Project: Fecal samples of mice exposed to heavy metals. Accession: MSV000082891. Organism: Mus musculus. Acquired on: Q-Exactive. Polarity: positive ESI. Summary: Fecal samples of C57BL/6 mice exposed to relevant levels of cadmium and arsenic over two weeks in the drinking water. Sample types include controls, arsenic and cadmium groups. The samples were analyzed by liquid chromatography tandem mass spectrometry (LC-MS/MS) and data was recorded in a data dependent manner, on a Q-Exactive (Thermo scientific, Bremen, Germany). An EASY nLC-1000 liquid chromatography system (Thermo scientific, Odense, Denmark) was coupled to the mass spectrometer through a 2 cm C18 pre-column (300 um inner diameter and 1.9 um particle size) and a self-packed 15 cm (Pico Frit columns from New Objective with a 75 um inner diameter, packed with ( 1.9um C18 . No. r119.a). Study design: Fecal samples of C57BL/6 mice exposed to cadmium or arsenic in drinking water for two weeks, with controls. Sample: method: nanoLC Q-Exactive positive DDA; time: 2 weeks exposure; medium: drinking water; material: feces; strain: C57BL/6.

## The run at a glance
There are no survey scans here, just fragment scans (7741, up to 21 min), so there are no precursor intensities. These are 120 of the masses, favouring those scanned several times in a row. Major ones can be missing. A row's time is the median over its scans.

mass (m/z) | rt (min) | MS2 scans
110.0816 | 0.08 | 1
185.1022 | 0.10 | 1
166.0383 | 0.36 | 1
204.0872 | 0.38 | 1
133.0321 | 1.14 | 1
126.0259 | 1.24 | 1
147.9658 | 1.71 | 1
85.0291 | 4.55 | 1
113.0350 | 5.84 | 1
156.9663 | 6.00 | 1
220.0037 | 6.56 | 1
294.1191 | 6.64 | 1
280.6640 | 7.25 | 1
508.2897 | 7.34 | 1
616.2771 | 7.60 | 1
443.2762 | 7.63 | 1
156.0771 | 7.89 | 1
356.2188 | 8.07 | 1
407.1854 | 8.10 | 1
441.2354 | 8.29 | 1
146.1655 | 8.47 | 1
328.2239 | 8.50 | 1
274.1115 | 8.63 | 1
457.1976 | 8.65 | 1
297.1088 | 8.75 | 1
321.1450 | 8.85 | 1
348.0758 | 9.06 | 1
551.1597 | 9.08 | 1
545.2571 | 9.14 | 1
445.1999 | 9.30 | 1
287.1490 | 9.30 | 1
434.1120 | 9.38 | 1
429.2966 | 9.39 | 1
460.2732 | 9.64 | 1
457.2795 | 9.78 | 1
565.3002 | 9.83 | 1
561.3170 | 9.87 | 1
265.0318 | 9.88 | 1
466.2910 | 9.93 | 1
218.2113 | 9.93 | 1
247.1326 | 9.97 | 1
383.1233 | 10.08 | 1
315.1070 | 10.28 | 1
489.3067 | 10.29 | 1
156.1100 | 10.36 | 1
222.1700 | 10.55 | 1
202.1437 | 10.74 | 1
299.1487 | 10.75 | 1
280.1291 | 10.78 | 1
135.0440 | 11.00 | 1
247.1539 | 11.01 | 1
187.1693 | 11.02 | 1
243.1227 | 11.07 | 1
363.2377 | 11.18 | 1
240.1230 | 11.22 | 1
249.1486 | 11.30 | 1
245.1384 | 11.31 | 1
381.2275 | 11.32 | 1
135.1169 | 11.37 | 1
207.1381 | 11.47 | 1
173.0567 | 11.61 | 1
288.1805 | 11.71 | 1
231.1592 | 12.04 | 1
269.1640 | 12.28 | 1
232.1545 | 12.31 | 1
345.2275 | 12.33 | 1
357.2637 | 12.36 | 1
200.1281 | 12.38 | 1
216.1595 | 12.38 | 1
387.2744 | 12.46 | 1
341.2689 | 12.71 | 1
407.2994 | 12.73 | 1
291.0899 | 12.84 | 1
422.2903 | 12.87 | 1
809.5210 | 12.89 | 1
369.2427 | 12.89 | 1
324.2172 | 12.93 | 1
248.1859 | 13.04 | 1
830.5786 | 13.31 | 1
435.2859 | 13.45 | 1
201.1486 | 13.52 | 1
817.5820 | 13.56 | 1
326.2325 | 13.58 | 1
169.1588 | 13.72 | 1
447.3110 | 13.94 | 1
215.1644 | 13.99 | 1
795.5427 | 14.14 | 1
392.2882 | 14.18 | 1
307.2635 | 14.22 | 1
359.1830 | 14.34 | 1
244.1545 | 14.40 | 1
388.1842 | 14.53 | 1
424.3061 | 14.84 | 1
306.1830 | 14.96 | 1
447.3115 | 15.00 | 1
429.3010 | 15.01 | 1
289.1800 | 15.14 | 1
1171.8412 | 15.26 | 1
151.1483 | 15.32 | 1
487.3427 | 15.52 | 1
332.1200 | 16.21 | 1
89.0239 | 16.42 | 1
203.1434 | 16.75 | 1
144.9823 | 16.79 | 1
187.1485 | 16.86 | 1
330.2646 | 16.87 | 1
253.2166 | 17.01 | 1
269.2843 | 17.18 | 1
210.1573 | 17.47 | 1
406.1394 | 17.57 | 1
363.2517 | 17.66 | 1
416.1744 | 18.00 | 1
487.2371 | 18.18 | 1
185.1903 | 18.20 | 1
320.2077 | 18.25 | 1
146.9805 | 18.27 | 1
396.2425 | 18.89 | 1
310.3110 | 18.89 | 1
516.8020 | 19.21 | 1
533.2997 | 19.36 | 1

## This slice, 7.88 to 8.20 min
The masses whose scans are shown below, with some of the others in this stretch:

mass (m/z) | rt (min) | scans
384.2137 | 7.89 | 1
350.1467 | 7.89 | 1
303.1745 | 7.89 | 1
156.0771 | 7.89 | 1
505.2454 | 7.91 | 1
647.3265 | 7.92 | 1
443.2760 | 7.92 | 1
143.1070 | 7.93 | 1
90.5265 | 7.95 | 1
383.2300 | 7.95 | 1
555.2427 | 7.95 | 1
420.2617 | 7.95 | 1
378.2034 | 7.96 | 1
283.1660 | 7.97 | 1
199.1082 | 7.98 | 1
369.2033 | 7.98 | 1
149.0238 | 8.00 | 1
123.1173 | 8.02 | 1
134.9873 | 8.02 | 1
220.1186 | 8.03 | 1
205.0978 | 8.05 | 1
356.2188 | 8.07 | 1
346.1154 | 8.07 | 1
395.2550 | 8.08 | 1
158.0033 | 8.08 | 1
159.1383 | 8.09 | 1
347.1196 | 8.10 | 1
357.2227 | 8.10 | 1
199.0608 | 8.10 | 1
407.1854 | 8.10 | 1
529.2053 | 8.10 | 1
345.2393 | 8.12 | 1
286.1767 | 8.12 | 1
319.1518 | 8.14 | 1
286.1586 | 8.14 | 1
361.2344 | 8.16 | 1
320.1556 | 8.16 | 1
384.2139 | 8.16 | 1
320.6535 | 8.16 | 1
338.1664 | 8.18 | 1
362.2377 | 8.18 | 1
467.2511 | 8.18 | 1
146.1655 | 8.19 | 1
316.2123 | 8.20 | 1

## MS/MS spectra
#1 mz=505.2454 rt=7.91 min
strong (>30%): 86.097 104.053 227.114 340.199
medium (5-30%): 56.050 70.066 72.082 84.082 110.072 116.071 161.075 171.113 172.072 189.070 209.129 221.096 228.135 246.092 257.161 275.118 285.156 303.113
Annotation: Fragments: 340.199 C15H26N5O4+, 303.113 C11H19N4O4S+, 171.113 C8H15N2O2+, 104.053 C4H10NS+, 86.097 C5H12N+, 70.066 C4H8N+. Ion C20H37N6O7S+, likely [M+H]+ of C20H36N6O7S; structure open. Likely class: Polypeptides.

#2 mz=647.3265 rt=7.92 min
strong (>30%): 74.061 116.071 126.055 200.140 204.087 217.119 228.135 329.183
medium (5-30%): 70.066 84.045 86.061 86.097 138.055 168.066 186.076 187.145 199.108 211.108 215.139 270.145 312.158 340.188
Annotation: Assigned product ions: 228.135 C10H18N3O3+, 217.119 C9H17N2O4+, 200.140 C9H18N3O2+, 126.055 C6H8NO2+. Composition C27H47N6O12+; not identified further.

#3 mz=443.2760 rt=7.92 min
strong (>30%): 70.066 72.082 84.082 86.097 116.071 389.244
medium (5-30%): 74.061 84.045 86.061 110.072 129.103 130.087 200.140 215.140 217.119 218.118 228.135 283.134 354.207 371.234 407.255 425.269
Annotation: Losses from the precursor: 2 H2O to 407.255, 3 H2O to 389.244. Formula candidates: C22H39N2O7+ 0.65. The first would be C22H38N2O7 as [M+H]+. Assuming C22H39N2O7+: assigned ions: 116.071 C5H10NO2+, 72.082 C4H10N+, 70.066 C4H8N+.

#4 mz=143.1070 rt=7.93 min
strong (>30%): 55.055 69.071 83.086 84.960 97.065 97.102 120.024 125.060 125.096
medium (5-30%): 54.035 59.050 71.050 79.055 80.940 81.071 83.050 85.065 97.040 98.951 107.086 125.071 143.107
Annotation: Losses from the precursor: H2O to 125.096, CH2O2 to 97.102, C2H6O to 97.065, C2H4O2 to 83.086. Assigned product ions: 97.102 C7H13+, 97.065 C6H9O+. Ion C8H15O2+, likely [M+H]+ of C8H14O2; structure open.

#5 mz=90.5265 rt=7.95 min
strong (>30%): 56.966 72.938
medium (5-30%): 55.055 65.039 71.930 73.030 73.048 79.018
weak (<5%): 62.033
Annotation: Not annotated.

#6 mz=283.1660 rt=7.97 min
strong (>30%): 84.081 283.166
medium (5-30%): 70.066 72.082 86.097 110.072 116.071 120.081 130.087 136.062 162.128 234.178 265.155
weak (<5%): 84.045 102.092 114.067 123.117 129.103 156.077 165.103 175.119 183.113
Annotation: Losses from the precursor: H2O to 265.155. Formula candidates: C14H23N2O4+ 0.81. The first would be C14H22N2O4 as [M+H]+. Assuming C14H23N2O4+: peaks explained: 265.155 C14H21N2O3+, 120.081 C8H10N+, 116.071 C5H10NO2+, 86.097 C5H12N+, 84.081 C5H10N+, 70.066 C4H8N+.

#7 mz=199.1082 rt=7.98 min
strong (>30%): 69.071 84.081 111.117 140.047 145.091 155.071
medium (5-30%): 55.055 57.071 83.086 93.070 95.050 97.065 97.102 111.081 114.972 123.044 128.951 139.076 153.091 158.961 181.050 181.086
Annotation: Assigned ions: 155.071 C8H11O3+, 123.044 C7H7O2+, 111.117 C8H15+, 95.050 C6H7O+, 84.081 C5H10N+, 69.071 C5H9+. Tentative composition C9H15N2O3+. May be an in-source fragment.

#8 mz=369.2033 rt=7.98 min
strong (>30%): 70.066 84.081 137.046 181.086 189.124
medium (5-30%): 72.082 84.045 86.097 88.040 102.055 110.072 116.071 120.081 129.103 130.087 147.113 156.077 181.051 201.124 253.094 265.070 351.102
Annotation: Assigned product ions: 189.124 C8H17N2O3+, 181.086 C10H13O3+. Ion C18H29N2O6+, likely [M+H]+ of C18H28N2O6; structure open.

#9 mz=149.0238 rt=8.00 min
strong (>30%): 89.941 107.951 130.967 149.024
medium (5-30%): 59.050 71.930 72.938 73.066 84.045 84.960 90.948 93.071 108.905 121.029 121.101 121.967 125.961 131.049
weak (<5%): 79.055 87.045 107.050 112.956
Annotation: Tentative composition C8H5O3+. A better scan would help confirm this. Some main peaks are unassigned, so the spectrum may be mixed.

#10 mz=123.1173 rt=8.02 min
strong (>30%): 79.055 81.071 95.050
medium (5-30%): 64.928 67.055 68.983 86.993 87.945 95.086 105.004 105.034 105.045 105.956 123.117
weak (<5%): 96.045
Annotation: Losses from the precursor: C2H4 to 95.086, C3H6 to 81.071, C4H8 to 67.055. Composition C9H15+; not identified further. A better scan would help confirm this.

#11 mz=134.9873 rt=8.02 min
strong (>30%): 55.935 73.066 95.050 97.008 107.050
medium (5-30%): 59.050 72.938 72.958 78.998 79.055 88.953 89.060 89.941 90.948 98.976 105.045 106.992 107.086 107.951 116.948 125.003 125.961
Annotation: Reads as inorganic or metal-containing ion.

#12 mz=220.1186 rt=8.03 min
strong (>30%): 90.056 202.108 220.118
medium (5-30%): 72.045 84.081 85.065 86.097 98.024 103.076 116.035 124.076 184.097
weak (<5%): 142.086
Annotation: Neutral losses: H2O (water) to 202.108, H4O2 (two waters) to 184.097. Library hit: pantothenic acid; C9H17NO5; [M+H]+; CC(C)(CO)C(O)C(=O)NCCC(=O)O. A positional isomer or stereoisomer could give the same spectrum.

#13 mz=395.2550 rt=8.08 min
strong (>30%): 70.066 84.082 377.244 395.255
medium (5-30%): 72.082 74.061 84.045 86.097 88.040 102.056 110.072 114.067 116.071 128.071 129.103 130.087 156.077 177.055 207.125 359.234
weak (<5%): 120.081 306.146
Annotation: Peaks explained: 377.244 C21H33N2O4+, 128.071 C6H10NO2+, 116.071 C5H10NO2+, 86.097 C5H12N+, 84.082 C5H10N+, 70.066 C4H8N+. Tentative composition C21H35N2O5+.

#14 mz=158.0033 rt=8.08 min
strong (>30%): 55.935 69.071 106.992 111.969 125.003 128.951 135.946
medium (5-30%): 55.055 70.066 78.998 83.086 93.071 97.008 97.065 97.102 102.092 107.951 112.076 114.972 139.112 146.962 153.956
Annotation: Not annotated.

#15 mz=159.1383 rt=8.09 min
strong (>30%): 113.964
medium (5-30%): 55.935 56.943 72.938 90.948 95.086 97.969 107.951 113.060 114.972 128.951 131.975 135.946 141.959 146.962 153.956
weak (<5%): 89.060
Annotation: Ion C9H19O2+, likely [M+H]+ of C9H18O2; structure open. Some main peaks are unassigned, so the spectrum may be mixed.

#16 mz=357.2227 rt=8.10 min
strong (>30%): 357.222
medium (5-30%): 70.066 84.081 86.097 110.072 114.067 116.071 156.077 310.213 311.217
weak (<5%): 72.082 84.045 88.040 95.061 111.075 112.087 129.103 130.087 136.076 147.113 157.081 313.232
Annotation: Losses from the precursor: CO2 to 313.232, CH2O2 to 311.217. Fragments with one fitting formula: 156.077 C6H10N3O2+, 116.071 C5H10NO2+, 86.097 C5H12N+, 84.081 C5H10N+, 70.066 C4H8N+.

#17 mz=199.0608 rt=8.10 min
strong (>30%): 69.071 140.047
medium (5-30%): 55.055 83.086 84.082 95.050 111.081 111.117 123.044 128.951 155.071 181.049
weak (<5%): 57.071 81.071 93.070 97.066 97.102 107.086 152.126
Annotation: Fragment formulas: 155.071 C8H11O3+, 123.044 C7H7O2+, 95.050 C6H7O+, 69.071 C5H9+. Level 4: C9H10O5 | [M+H]+.

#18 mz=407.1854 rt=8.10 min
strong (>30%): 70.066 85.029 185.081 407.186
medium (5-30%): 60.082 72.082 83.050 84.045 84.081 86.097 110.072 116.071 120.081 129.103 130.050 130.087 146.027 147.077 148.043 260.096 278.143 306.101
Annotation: Losses from the precursor: C5H7NO3 to 278.143. Fragments with one fitting formula: 116.071 C5H10NO2+, 85.029 C4H5O2+, 84.081 C5H10N+, 83.050 C5H7O+, 70.066 C4H8N+. Formula candidates: C17H31N2O7S+ 0.26.

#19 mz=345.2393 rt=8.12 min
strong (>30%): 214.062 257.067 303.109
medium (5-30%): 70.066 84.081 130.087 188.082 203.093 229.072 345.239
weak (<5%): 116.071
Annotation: Tentative composition C17H33N2O5+. A better scan would help confirm this. Some main peaks are unassigned, so the spectrum may be mixed.

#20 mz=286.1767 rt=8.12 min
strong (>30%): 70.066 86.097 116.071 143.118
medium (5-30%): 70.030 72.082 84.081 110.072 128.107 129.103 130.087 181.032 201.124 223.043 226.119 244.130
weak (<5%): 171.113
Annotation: Assigned ions: 116.071 C5H10NO2+, 86.097 C5H12N+. Ion C13H24N3O4+, likely [M+H]+ of C13H23N3O4; structure open.
Ranked candidates for C13H23N3O4 [M+H]+: Gly-Ile-Pro, CCC(C)C(NC(=O)CN)C(=O)N1CCCC1C(=O)O: 0.33; CC(C)CC(N)C(=O)NCC(=O)N1CCCC1C(=O)O: 0.04; Gly-Leu-Pro, CC(C)CC(NC(=O)CN)C(=O)N1CCCC1C(=O)O: 0.04; something else: 0.59

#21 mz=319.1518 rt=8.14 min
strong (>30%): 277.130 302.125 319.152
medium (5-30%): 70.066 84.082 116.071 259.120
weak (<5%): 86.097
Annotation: Losses from the precursor: NH3 to 302.125. Tentative composition C14H19N6O3+. A better scan would help confirm this.

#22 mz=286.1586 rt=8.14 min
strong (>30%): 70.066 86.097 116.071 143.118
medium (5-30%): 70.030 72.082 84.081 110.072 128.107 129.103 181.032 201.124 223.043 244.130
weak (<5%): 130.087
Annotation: Fragments with one fitting formula: 116.071 C5H10NO2+, 86.097 C5H12N+, 84.081 C5H10N+, 72.082 C4H10N+, 70.066 C4H8N+. Formula candidates: C13H24N3O2S+ 0.09.

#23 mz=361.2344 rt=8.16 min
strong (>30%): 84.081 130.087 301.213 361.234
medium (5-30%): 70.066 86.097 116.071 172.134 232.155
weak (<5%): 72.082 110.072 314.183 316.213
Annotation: Fragment formulas: 301.213 C15H29N2O4+, 130.087 C6H12NO2+. Ion C17H33N2O6+, likely [M+H]+ of C17H32N2O6; structure open.

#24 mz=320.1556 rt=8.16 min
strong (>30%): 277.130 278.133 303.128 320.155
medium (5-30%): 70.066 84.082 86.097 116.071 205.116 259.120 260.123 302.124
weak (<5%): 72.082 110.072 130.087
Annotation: Fragments with one fitting formula: 116.071 C5H10NO2+, 86.097 C5H12N+, 84.082 C5H10N+, 70.066 C4H8N+.

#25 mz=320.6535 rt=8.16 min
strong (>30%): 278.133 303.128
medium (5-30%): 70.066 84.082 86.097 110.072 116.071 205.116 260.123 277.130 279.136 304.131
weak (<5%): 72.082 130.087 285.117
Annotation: Fragments with one fitting formula: 116.071 C5H10NO2+, 86.097 C5H12N+, 84.082 C5H10N+, 70.066 C4H8N+.

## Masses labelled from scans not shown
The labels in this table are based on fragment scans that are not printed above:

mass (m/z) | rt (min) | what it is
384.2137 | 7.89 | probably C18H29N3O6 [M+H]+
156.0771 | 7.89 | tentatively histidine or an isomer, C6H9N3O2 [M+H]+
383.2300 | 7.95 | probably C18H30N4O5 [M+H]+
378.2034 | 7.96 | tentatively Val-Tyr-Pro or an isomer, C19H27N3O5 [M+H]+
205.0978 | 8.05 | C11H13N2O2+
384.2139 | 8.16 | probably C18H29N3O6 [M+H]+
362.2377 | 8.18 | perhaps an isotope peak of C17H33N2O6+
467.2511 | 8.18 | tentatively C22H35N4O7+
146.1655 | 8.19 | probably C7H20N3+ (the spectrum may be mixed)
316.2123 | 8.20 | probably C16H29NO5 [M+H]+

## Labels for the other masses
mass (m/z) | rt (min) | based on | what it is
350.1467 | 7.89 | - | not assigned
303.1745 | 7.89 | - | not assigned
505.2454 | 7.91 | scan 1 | probably C20H36N6O7S [M+H]+
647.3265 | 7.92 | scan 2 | C27H47N6O12+
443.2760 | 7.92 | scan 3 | not assigned
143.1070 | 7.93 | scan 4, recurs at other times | probably C8H14O2 [M+H]+ (perhaps background, or a peak's tail)
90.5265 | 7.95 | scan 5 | not assigned
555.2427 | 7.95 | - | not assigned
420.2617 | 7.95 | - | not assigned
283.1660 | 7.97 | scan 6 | not assigned
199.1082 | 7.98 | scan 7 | tentatively C9H15N2O3+
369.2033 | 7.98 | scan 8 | probably C18H28N2O6 [M+H]+
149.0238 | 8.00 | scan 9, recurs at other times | tentatively C8H5O3+ (the spectrum may be mixed) (perhaps background, or a peak's tail)
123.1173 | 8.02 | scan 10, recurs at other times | probably C9H15+ (perhaps background, or a peak's tail)
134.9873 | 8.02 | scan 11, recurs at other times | probably an inorganic or metal-containing ion (perhaps background, or a peak's tail)
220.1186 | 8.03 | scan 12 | putatively pantothenic acid, C9H17NO5 [M+H]+
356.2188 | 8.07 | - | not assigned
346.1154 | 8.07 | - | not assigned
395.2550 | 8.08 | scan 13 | tentatively C21H35N2O5+
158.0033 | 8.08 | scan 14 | not assigned
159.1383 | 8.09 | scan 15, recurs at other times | probably C9H18O2 [M+H]+ (the spectrum may be mixed) (perhaps background, or a peak's tail)
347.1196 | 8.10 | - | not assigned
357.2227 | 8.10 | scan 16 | not assigned
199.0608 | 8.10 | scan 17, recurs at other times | probably C9H10O5 [M+H]+ (perhaps background, or a peak's tail)
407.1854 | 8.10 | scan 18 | not assigned
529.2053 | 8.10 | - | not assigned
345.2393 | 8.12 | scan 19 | tentatively C17H33N2O5+ (the spectrum may be mixed)
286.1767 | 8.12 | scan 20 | probably C13H23N3O4 [M+H]+
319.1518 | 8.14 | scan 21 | tentatively C14H19N6O3+
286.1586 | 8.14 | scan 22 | not assigned
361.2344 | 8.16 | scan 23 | probably C17H32N2O6 [M+H]+
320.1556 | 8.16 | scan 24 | not assigned
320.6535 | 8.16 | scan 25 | not assigned
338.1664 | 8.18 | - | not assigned